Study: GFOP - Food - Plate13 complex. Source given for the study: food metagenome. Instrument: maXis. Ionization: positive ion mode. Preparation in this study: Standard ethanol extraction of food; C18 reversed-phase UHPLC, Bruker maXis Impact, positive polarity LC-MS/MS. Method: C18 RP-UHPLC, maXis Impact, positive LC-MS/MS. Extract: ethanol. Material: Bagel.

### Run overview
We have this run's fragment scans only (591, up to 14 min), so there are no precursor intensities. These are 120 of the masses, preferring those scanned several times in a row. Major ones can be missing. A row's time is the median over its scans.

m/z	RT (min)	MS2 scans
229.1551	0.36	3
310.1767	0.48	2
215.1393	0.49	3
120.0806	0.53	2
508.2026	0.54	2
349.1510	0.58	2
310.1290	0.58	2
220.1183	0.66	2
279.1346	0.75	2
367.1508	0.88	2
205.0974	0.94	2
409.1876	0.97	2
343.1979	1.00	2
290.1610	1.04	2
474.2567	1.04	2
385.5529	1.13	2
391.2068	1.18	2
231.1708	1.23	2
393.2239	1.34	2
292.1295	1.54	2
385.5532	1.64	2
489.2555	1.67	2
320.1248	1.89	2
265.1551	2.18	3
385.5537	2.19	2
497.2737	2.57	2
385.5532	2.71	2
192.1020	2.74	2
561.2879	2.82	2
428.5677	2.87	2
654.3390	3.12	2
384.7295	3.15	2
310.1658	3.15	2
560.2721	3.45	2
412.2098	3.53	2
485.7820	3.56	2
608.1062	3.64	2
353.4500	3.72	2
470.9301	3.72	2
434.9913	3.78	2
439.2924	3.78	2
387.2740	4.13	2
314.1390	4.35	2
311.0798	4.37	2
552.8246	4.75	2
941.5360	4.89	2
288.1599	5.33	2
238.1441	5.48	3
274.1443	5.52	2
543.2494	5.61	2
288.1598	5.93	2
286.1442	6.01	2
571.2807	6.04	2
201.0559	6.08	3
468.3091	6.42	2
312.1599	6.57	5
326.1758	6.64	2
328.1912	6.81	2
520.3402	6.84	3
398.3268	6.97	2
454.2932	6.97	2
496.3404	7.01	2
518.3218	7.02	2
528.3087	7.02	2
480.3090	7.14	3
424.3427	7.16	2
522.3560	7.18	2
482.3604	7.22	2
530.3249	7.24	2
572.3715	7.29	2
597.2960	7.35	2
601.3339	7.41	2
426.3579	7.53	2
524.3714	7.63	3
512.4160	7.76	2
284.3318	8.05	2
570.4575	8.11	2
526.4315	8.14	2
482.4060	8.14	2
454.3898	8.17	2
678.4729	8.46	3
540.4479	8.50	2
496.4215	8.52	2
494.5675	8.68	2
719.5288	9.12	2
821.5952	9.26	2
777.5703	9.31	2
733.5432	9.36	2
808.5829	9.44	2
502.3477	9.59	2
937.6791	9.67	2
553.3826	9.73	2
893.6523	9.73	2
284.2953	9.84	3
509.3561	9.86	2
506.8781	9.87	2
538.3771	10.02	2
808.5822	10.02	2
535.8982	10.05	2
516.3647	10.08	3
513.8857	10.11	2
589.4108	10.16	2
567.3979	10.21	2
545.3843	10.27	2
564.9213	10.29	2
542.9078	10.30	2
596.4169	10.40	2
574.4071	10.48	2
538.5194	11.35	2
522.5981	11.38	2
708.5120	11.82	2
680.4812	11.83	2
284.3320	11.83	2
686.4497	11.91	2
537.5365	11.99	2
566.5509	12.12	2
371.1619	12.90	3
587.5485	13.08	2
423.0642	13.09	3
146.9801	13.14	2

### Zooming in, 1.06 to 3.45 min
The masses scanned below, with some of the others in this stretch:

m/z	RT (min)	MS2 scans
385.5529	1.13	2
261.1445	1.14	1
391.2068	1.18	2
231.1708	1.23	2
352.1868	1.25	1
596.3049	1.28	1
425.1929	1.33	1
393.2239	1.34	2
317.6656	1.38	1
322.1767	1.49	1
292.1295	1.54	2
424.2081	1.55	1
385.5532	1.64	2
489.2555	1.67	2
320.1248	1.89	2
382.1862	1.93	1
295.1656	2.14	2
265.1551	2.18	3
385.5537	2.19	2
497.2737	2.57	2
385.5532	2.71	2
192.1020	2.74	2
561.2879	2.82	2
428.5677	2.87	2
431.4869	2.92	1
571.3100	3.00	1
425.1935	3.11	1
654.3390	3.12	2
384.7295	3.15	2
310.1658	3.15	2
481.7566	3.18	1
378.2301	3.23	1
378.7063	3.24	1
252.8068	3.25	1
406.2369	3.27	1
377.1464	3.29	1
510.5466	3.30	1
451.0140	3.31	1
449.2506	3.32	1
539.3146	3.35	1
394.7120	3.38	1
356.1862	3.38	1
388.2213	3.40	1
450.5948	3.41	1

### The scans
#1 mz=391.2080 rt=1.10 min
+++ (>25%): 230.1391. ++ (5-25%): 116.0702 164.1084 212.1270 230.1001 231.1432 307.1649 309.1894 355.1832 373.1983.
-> Likely formula C17H30N2O8 ([M+H]+, ion C17H31N2O8+). Estimated probability 0.91. Class: Carboxylic acids and derivatives.
Chance of each structure for C17H30N2O8 [M+H]+:
- CC(C)CC(NCC(=O)C(O)C(O)C(O)CO)C(=O)N1CCCC1C(=O)O (in silico): 0.17
- CCC(C)C(NCC(=O)C(O)C(O)C(O)CO)C(=O)N1CCCC1C(=O)O (in silico): 0.03
- none of these: 0.80
Assigned peaks:
- 309.1894 C14H29O7+ (C3H2N2O lost)
- 307.1649 C16H23N2O4+
- 230.1391 C11H20NO4+ (C6H11NO4 lost)
- 212.1270 C11H18NO3+ (C6H13NO5 lost)
- 116.0702 C5H10NO2+

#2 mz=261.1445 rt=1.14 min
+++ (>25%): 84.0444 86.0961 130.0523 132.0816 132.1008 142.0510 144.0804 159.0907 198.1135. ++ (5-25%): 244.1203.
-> Tentative composition C11H21N2O5+. This ion alone may not settle the call. Estimated probability 0.56.
Assigned peaks:
- 159.0907 C10H11N2+
- 144.0804 C10H10N+
- 132.0816 C9H10N+
- 130.0523 C8H6N2+•
- 86.0961 C5H12N+ (C6H9NO5 lost)
- 84.0444 C4H6NO+ (C7H15NO4 lost)

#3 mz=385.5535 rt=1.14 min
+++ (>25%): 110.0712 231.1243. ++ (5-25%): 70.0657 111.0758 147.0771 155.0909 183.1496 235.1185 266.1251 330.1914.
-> Fragments with one fitting formula: 110.0712 C5H8N3+, 70.0657 C4H8N+. Possible markers: 110.0712 (histidine immonium). Formula: undetermined. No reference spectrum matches.

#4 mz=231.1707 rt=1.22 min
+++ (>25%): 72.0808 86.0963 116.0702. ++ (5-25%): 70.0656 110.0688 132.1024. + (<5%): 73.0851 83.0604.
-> Likely formula C11H22N2O3 ([M+H]+, ion C11H23N2O3+). Estimated probability 0.99.
Assigned peaks:
- 132.1024 C6H14NO2+ (C5H9NO lost)
- 116.0702 C5H10NO2+ (C6H13NO lost)
- 86.0963 C5H12N+ (C6H11NO3 lost)
- 72.0808 C4H10N+ (C7H13NO3 lost)
- 70.0656 C4H8N+ (C7H15NO3 lost)

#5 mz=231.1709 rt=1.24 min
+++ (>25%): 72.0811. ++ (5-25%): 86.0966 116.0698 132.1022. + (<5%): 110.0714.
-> Likely formula C11H22N2O3 ([M+H]+, ion C11H23N2O3+). Estimated probability 0.97.
Assigned peaks:
- 132.1022 C6H14NO2+ (C5H9NO lost)
- 116.0698 C5H10NO2+ (C6H13NO lost)
- 86.0966 C5H12N+ (C6H11NO3 lost)
- 72.0811 C4H10N+ (C7H13NO3 lost)

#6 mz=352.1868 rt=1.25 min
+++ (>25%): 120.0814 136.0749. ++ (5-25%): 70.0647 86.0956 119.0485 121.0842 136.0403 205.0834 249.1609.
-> Tentatively Tyr-Leu-Gly, CC(C)CC(NC(=O)C(N)Cc1ccc(O)cc1)C(=O)NCC(=O)O or a related isomer (C17H25N3O5, [M+H]+). Estimated probability 0.52.
Chance of each structure for C17H25N3O5 [M+H]+:
- Tyr-Leu-Gly, CC(C)CC(NC(=O)C(N)Cc1ccc(O)cc1)C(=O)NCC(=O)O: 0.17
- Tyr-Ile-Gly, CCC(C)C(NC(=O)C(N)Cc1ccc(O)cc1)C(=O)NCC(=O)O: 0.05
- none of these: 0.78
Assigned peaks:
- 136.0749 C8H10NO+
- 120.0814 C8H10N+
- 119.0485 C8H7O+
- 86.0956 C5H12N+
- 70.0647 C4H8N+

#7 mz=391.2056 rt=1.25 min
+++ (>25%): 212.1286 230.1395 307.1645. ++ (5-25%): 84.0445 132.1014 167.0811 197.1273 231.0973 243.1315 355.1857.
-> Likely formula C17H30N2O8 ([M+H]+, ion C17H31N2O8+). Estimated probability 0.85. Class: Carboxylic acids and derivatives.
Chance of each structure for C17H30N2O8 [M+H]+:
- CC(C)CC(NCC(=O)C(O)C(O)C(O)CO)C(=O)N1CCCC1C(=O)O (in silico): 0.15
- none of these: 0.85
Assigned peaks:
- 355.1857 C17H27N2O6+ (2 H2O lost)
- 307.1645 C16H23N2O4+
- 231.0973 C9H15N2O5+ (C8H16O3 lost)
- 230.1395 C11H20NO4+ (C6H11NO4 lost)
- 212.1286 C11H18NO3+ (C6H13NO5 lost)
- 167.0811 C8H11N2O2+
- 132.1014 C6H14NO2+
- 84.0445 C4H6NO+

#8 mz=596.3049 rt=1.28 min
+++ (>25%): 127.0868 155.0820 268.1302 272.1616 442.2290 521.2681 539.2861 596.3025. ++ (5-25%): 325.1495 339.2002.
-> Fragments with one fitting formula: 155.0820 C7H11N2O2+, 127.0868 C6H11N2O+. Formula: undetermined. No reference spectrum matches.

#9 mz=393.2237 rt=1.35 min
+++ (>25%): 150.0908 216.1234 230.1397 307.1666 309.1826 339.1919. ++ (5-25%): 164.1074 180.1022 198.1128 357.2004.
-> Likely formula C17H32N2O8 ([M+H]+, ion C17H33N2O8+).

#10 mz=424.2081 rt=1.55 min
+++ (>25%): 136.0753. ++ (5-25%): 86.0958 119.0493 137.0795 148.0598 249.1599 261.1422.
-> Likely formula C20H29N3O7 ([M+H]+, ion C20H30N3O7+). Estimated probability 1.00.
Chance of each structure for C20H29N3O7 [M+H]+:
- Tyr-Leu-Glu, CC(C)CC(NC(=O)C(N)Cc1ccc(O)cc1)C(=O)NC(CCC(=O)O)C(=O)O: 0.49
- Tyr-Ile-Glu, CCC(C)C(NC(=O)C(N)Cc1ccc(O)cc1)C(=O)NC(CCC(=O)O)C(=O)O: 0.05
- none of these: 0.46
Assigned peaks:
- 249.1599 C14H21N2O2+ (C6H9NO5 lost)
- 148.0598 C5H10NO4+
- 136.0753 C8H10NO+
- 119.0493 C8H7O+
- 86.0958 C5H12N+

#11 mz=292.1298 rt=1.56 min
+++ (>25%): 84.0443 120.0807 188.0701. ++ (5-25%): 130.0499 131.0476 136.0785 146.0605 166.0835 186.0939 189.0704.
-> Ion C14H18N3O4+; neutral C14H17N3O4, RDBE 8; structure open.
Assigned peaks:
- 188.0701 C11H10NO2+ (C3H8N2O2 lost)
- 146.0605 C9H8NO+ (C5H10N2O3 lost)
- 130.0499 C5H8NO3+ (C9H10N2O lost)
- 120.0807 C8H10N+ (C6H8N2O4 lost)
- 84.0443 C4H6NO+

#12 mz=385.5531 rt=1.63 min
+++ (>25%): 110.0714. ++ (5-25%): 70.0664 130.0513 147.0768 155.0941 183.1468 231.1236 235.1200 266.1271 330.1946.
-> Fragments with one fitting formula: 147.0768 C5H11N2O3+, 110.0714 C5H8N3+. Possible markers: 110.0714 (histidine immonium). Formula: undetermined. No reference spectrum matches.

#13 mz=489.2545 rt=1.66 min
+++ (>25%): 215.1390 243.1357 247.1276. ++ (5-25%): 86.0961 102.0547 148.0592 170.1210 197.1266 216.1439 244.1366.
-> Likely formula C21H36N4O9 ([M+H]+, ion C21H37N4O9+). Estimated probability 0.96.
Assigned peaks:
- 243.1357 C14H17N3O+•
- 215.1390 C10H19N2O3+
- 102.0547 C4H8NO2+
- 86.0961 C5H12N+

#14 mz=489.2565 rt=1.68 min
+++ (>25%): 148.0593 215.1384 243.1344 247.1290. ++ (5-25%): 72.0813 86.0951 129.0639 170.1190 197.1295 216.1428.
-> Likely formula C21H36N4O9 ([M+H]+, ion C21H37N4O9+). Estimated probability 0.96. Class: Polypeptides.
Chance of each structure for C21H36N4O9 [M+H]+:
- CC(C)CC(NC(=O)C(N)CCC(=O)O)C(=O)NC(C(=O)NC(CCC(=O)O)C(=O)O)C(C)C (in silico): 0.06
- CCC(C)C(NC(=O)C(N)CCC(=O)O)C(=O)NC(C(=O)NC(CCC(=O)O)C(=O)O)C(C)C (in silico): 0.04
- none of these: 0.90
Assigned peaks:
- 247.1290 C10H19N2O5+
- 243.1344 C11H19N2O4+
- 215.1384 C10H19N2O3+
- 72.0813 C4H10N+

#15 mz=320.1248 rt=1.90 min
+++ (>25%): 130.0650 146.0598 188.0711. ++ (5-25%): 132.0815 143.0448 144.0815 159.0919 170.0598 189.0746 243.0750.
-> Tentatively aspartyltryptophan, NC(CC(=O)O)C(=O)NC(Cc1c[nH]c2ccccc12)C(=O)O or a related isomer (C15H17N3O5, [M+H]+). Estimated probability 0.62.
Assigned peaks:
- 188.0711 C11H10NO2+ (C4H8N2O3 lost)
- 170.0598 C11H8NO+ (C4H10N2O4 lost)
- 159.0919 C10H11N2+ (C5H7NO5 lost)
- 146.0598 C9H8NO+ (C6H10N2O4 lost)
- 144.0815 C10H10N+ (C5H8N2O5 lost)
- 143.0448 C5H7N2O3+ (C10H11NO2 lost)
- 132.0815 C9H10N+ (C6H8N2O5 lost)
- 130.0650 C9H8N+ (C6H10N2O5 lost)

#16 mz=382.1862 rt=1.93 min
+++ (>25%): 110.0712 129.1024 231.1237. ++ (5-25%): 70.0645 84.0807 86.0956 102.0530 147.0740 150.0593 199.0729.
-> Fragments with one fitting formula: 129.1024 C6H13N2O+, 110.0712 C5H8N3+, 84.0807 C5H10N+, 70.0645 C4H8N+. Possible markers: 110.0712 (histidine immonium). Formula: undetermined. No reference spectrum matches.

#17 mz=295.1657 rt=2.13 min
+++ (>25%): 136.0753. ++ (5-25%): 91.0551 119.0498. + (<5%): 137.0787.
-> H-Tyr-Leu-OH, CC(C)CC(NC(=O)C(N)Cc1ccc(O)cc1)C(=O)O or a close isomer (C15H22N2O4, [M+H]+). Estimated probability 0.95.
Chance of each structure for C15H22N2O4 [M+H]+:
- H-Tyr-Leu-OH, CC(C)CC(NC(=O)C(N)Cc1ccc(O)cc1)C(=O)O: 0.41
- H-Tyr-Ile-OH, CCC(C)C(NC(=O)C(N)Cc1ccc(O)cc1)C(=O)O: 0.09
- none of these: 0.50
Assigned peaks:
- 136.0753 C8H10NO+ (C7H13NO3 lost)
- 119.0498 C8H7O+ (C7H16N2O3 lost)
- 91.0551 C7H7+

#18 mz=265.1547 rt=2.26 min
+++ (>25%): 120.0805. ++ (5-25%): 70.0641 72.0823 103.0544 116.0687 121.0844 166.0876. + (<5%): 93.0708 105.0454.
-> Tentatively Phenamide, CC(C)(N)CC(=O)NC(Cc1ccccc1)C(=O)O or a related isomer (C14H20N2O3, [M+H]+). A better scan would help confirm this. Estimated probability 0.51.
Assigned peaks:
- 120.0805 C8H10N+ (C6H11NO3 lost)
- 105.0454 C6H5N2+ (C8H16O3 lost)
- 103.0544 C8H7+ (C6H14N2O3 lost)
- 93.0708 C7H9+ (C7H12N2O3 lost)
- 70.0641 C4H8N+ (C10H13NO3 lost)

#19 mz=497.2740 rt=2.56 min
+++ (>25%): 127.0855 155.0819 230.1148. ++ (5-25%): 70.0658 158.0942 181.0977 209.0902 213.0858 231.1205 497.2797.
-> Tentative composition C22H37N6O7+. Estimated probability 0.82.
Assigned peaks:
- 213.0858 C7H11N5O3+•
- 209.0902 C8H11N5O2+•
- 181.0977 C9H13N2O2+
- 155.0819 C7H11N2O2+
- 70.0658 C4H8N+

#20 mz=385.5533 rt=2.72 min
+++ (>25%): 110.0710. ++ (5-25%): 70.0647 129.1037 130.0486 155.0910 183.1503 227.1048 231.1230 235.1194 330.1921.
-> Fragments with one fitting formula: 110.0710 C5H8N3+, 70.0647 C4H8N+. Possible markers: 110.0710 (histidine immonium). Formula: undetermined. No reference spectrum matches.

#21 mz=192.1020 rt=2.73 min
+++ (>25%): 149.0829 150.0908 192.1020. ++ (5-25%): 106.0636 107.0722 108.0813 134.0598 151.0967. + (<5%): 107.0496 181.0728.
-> Ion formula C11H14NO2+; adduct and structure open. Estimated probability 1.00.
Assigned peaks:
- 192.1020 C11H14NO2+ (precursor)
- 150.0908 C9H12NO+ (C2H2O lost)
- 149.0829 C9H11NO+•
- 134.0598 C8H8NO+ (C3H6O lost)
- 108.0813 C7H10N+ (C4H4O2 lost)
- 107.0722 C7H9N+•
- 107.0496 C7H7O+ (C4H7NO lost)

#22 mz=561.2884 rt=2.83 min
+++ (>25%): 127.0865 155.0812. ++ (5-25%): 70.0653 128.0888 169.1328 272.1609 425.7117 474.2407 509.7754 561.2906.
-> Fragments with one fitting formula: 155.0812 C7H11N2O2+, 127.0865 C6H11N2O+, 70.0653 C4H8N+. Possible markers: 70.0653 (proline immonium). Formula: undetermined. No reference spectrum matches.

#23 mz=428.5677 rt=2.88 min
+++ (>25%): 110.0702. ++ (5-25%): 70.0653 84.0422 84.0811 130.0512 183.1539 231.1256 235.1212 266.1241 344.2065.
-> Fragments with one fitting formula: 84.0811 C5H10N+, 70.0653 C4H8N+. Formula: undetermined. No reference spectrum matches.

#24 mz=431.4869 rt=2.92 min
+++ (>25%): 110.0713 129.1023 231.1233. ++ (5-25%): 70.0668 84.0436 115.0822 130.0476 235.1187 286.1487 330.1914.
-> Fragments with one fitting formula: 129.1023 C6H13N2O+, 110.0713 C5H8N3+. Possible markers: 110.0713 (histidine immonium). Formula: undetermined. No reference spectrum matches.

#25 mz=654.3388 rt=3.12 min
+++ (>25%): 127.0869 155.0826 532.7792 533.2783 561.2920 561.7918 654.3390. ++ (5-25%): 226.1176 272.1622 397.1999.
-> Fragments with one fitting formula: 127.0869 C6H11N2O+. Formula: undetermined. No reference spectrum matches.

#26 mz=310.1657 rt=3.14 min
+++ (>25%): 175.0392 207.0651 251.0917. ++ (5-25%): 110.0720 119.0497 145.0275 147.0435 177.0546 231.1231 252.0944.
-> Best structure, with high confidence: Sinapine, COc1cc(C=CC(=O)OCC[N+](C)(C)C)cc(OC)c1O (C16H24NO5, [M]+). Estimated probability 0.94.
Chance of each structure for C16H24NO5 [M]+:
- Sinapine, COc1cc(C=CC(=O)OCC[N+](C)(C)C)cc(OC)c1O: 0.94
- none of these: 0.06
Assigned peaks:
- 251.0917 C13H15O5+ (C3H9N lost)
- 231.1231 C11H19O5+ (C5H5N lost)
- 207.0651 C11H11O4+ (C5H13NO lost)
- 177.0546 C10H9O3+ feruloyl acylium
- 147.0435 C9H7O2+ coumaroyl acylium
- 145.0275 C9H5O2+
- 119.0497 C8H7O+ (C8H17NO4 lost)

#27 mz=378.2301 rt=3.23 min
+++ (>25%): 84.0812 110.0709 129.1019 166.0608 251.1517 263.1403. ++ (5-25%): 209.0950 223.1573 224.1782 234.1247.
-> Fragments with one fitting formula: 129.1019 C6H13N2O+, 110.0709 C5H8N3+, 84.0812 C5H10N+. Possible markers: 110.0709 (histidine immonium), 84.0812 (lysine or pipecolate immonium). Formula: undetermined. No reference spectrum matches.

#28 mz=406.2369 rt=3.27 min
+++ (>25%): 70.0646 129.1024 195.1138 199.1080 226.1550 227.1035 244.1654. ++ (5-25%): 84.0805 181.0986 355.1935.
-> Fragments with one fitting formula: 129.1024 C6H13N2O+, 84.0805 C5H10N+, 70.0646 C4H8N+. Possible markers: 84.0805 (lysine or pipecolate immonium), 70.0646 (proline immonium). Formula: undetermined. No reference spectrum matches.

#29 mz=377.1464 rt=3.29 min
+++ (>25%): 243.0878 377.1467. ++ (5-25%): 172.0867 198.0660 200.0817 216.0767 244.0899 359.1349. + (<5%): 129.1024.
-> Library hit: Riboflavin; C17H20N4O6; [M+H]+; Cc1cc2nc3c(O)nc(=O)nc-3n(CC(O)C(O)C(O)CO)c2cc1C.
Assigned peaks:
- 377.1467 C17H21N4O6+ (precursor)
- 359.1349 C17H19N4O5+ (H2O lost)
- 243.0878 C12H11N4O2+ (C5H10O4 lost)
- 200.0817 C11H10N3O+ (C6H11NO5 lost)
- 198.0660 C11H8N3O+ (C6H13NO5 lost)
- 172.0867 C10H10N3+

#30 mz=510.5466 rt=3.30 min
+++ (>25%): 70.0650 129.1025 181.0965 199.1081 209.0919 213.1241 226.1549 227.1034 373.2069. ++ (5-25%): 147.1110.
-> Fragments with one fitting formula: 129.1025 C6H13N2O+, 70.0650 C4H8N+. Possible markers: 70.0650 (proline immonium). Formula: undetermined. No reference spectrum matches.

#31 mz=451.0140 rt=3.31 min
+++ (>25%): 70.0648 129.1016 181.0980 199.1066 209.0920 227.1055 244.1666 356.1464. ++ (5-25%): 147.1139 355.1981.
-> Fragments with one fitting formula: 70.0648 C4H8N+. Possible markers: 70.0648 (proline immonium). Formula: undetermined. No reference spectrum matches.

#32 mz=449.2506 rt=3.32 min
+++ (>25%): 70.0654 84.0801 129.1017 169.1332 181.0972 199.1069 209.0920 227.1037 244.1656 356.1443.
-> Fragments with one fitting formula: 169.1332 C9H17N2O+, 84.0801 C5H10N+, 70.0654 C4H8N+. Possible markers: 84.0801 (lysine or pipecolate immonium), 70.0654 (proline immonium). Candidate ion formulas, none certain: C21H33N6O5+, score 0.11. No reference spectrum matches.

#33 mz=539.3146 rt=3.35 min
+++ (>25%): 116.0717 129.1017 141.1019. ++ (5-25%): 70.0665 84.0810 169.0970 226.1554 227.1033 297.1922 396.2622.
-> Fragments with one fitting formula: 169.0970 C8H13N2O2+, 141.1019 C7H13N2O+, 84.0810 C5H10N+. Possible markers: 84.0810 (lysine or pipecolate immonium). Formula: undetermined. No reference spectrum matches.

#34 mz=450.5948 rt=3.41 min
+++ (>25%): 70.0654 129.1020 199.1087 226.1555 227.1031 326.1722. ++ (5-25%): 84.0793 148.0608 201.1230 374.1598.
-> Fragments with one fitting formula: 129.1020 C6H13N2O+, 70.0654 C4H8N+. Possible markers: 70.0654 (proline immonium). Formula: undetermined. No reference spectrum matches.

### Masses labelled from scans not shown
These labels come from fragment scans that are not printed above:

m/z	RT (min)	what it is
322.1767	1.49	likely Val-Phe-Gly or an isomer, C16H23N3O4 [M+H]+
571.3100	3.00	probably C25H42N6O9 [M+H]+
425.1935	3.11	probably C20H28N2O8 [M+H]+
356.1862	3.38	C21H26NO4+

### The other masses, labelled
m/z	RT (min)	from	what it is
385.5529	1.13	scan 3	no label
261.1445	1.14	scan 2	tentatively C11H21N2O5+
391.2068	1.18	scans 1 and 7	probably C17H30N2O8 [M+H]+
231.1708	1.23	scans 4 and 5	probably C11H22N2O3 [M+H]+
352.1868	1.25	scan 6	tentatively Tyr-Leu-Gly or an isomer, C17H25N3O5 [M+H]+
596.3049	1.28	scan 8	no label
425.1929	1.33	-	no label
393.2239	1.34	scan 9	probably C17H32N2O8 [M+H]+
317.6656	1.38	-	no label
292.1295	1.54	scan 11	C14H18N3O4+
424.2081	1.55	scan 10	probably C20H29N3O7 [M+H]+
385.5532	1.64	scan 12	no label
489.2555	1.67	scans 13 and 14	probably C21H36N4O9 [M+H]+
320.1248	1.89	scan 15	tentatively aspartyltryptophan or an isomer, C15H17N3O5 [M+H]+
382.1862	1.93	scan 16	no label
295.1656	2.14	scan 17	H-Tyr-Leu-OH or an isomer, C15H22N2O4 [M+H]+
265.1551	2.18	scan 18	tentatively Phenamide or an isomer, C14H20N2O3 [M+H]+
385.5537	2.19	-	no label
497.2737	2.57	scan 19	tentatively C22H37N6O7+
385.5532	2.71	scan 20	no label
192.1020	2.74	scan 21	C11H14NO2+
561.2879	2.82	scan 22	no label
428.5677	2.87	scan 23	no label
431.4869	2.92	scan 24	no label
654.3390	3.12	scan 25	no label
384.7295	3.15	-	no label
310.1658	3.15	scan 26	Sinapine, C16H24NO5 [M]+
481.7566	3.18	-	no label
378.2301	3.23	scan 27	no label
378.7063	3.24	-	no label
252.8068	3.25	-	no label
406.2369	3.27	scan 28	no label
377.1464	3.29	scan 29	putatively Riboflavin, C17H20N4O6 [M+H]+
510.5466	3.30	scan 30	no label
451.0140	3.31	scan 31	no label
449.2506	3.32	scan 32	no label
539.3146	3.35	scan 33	no label
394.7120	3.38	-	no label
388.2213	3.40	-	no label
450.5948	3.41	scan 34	no label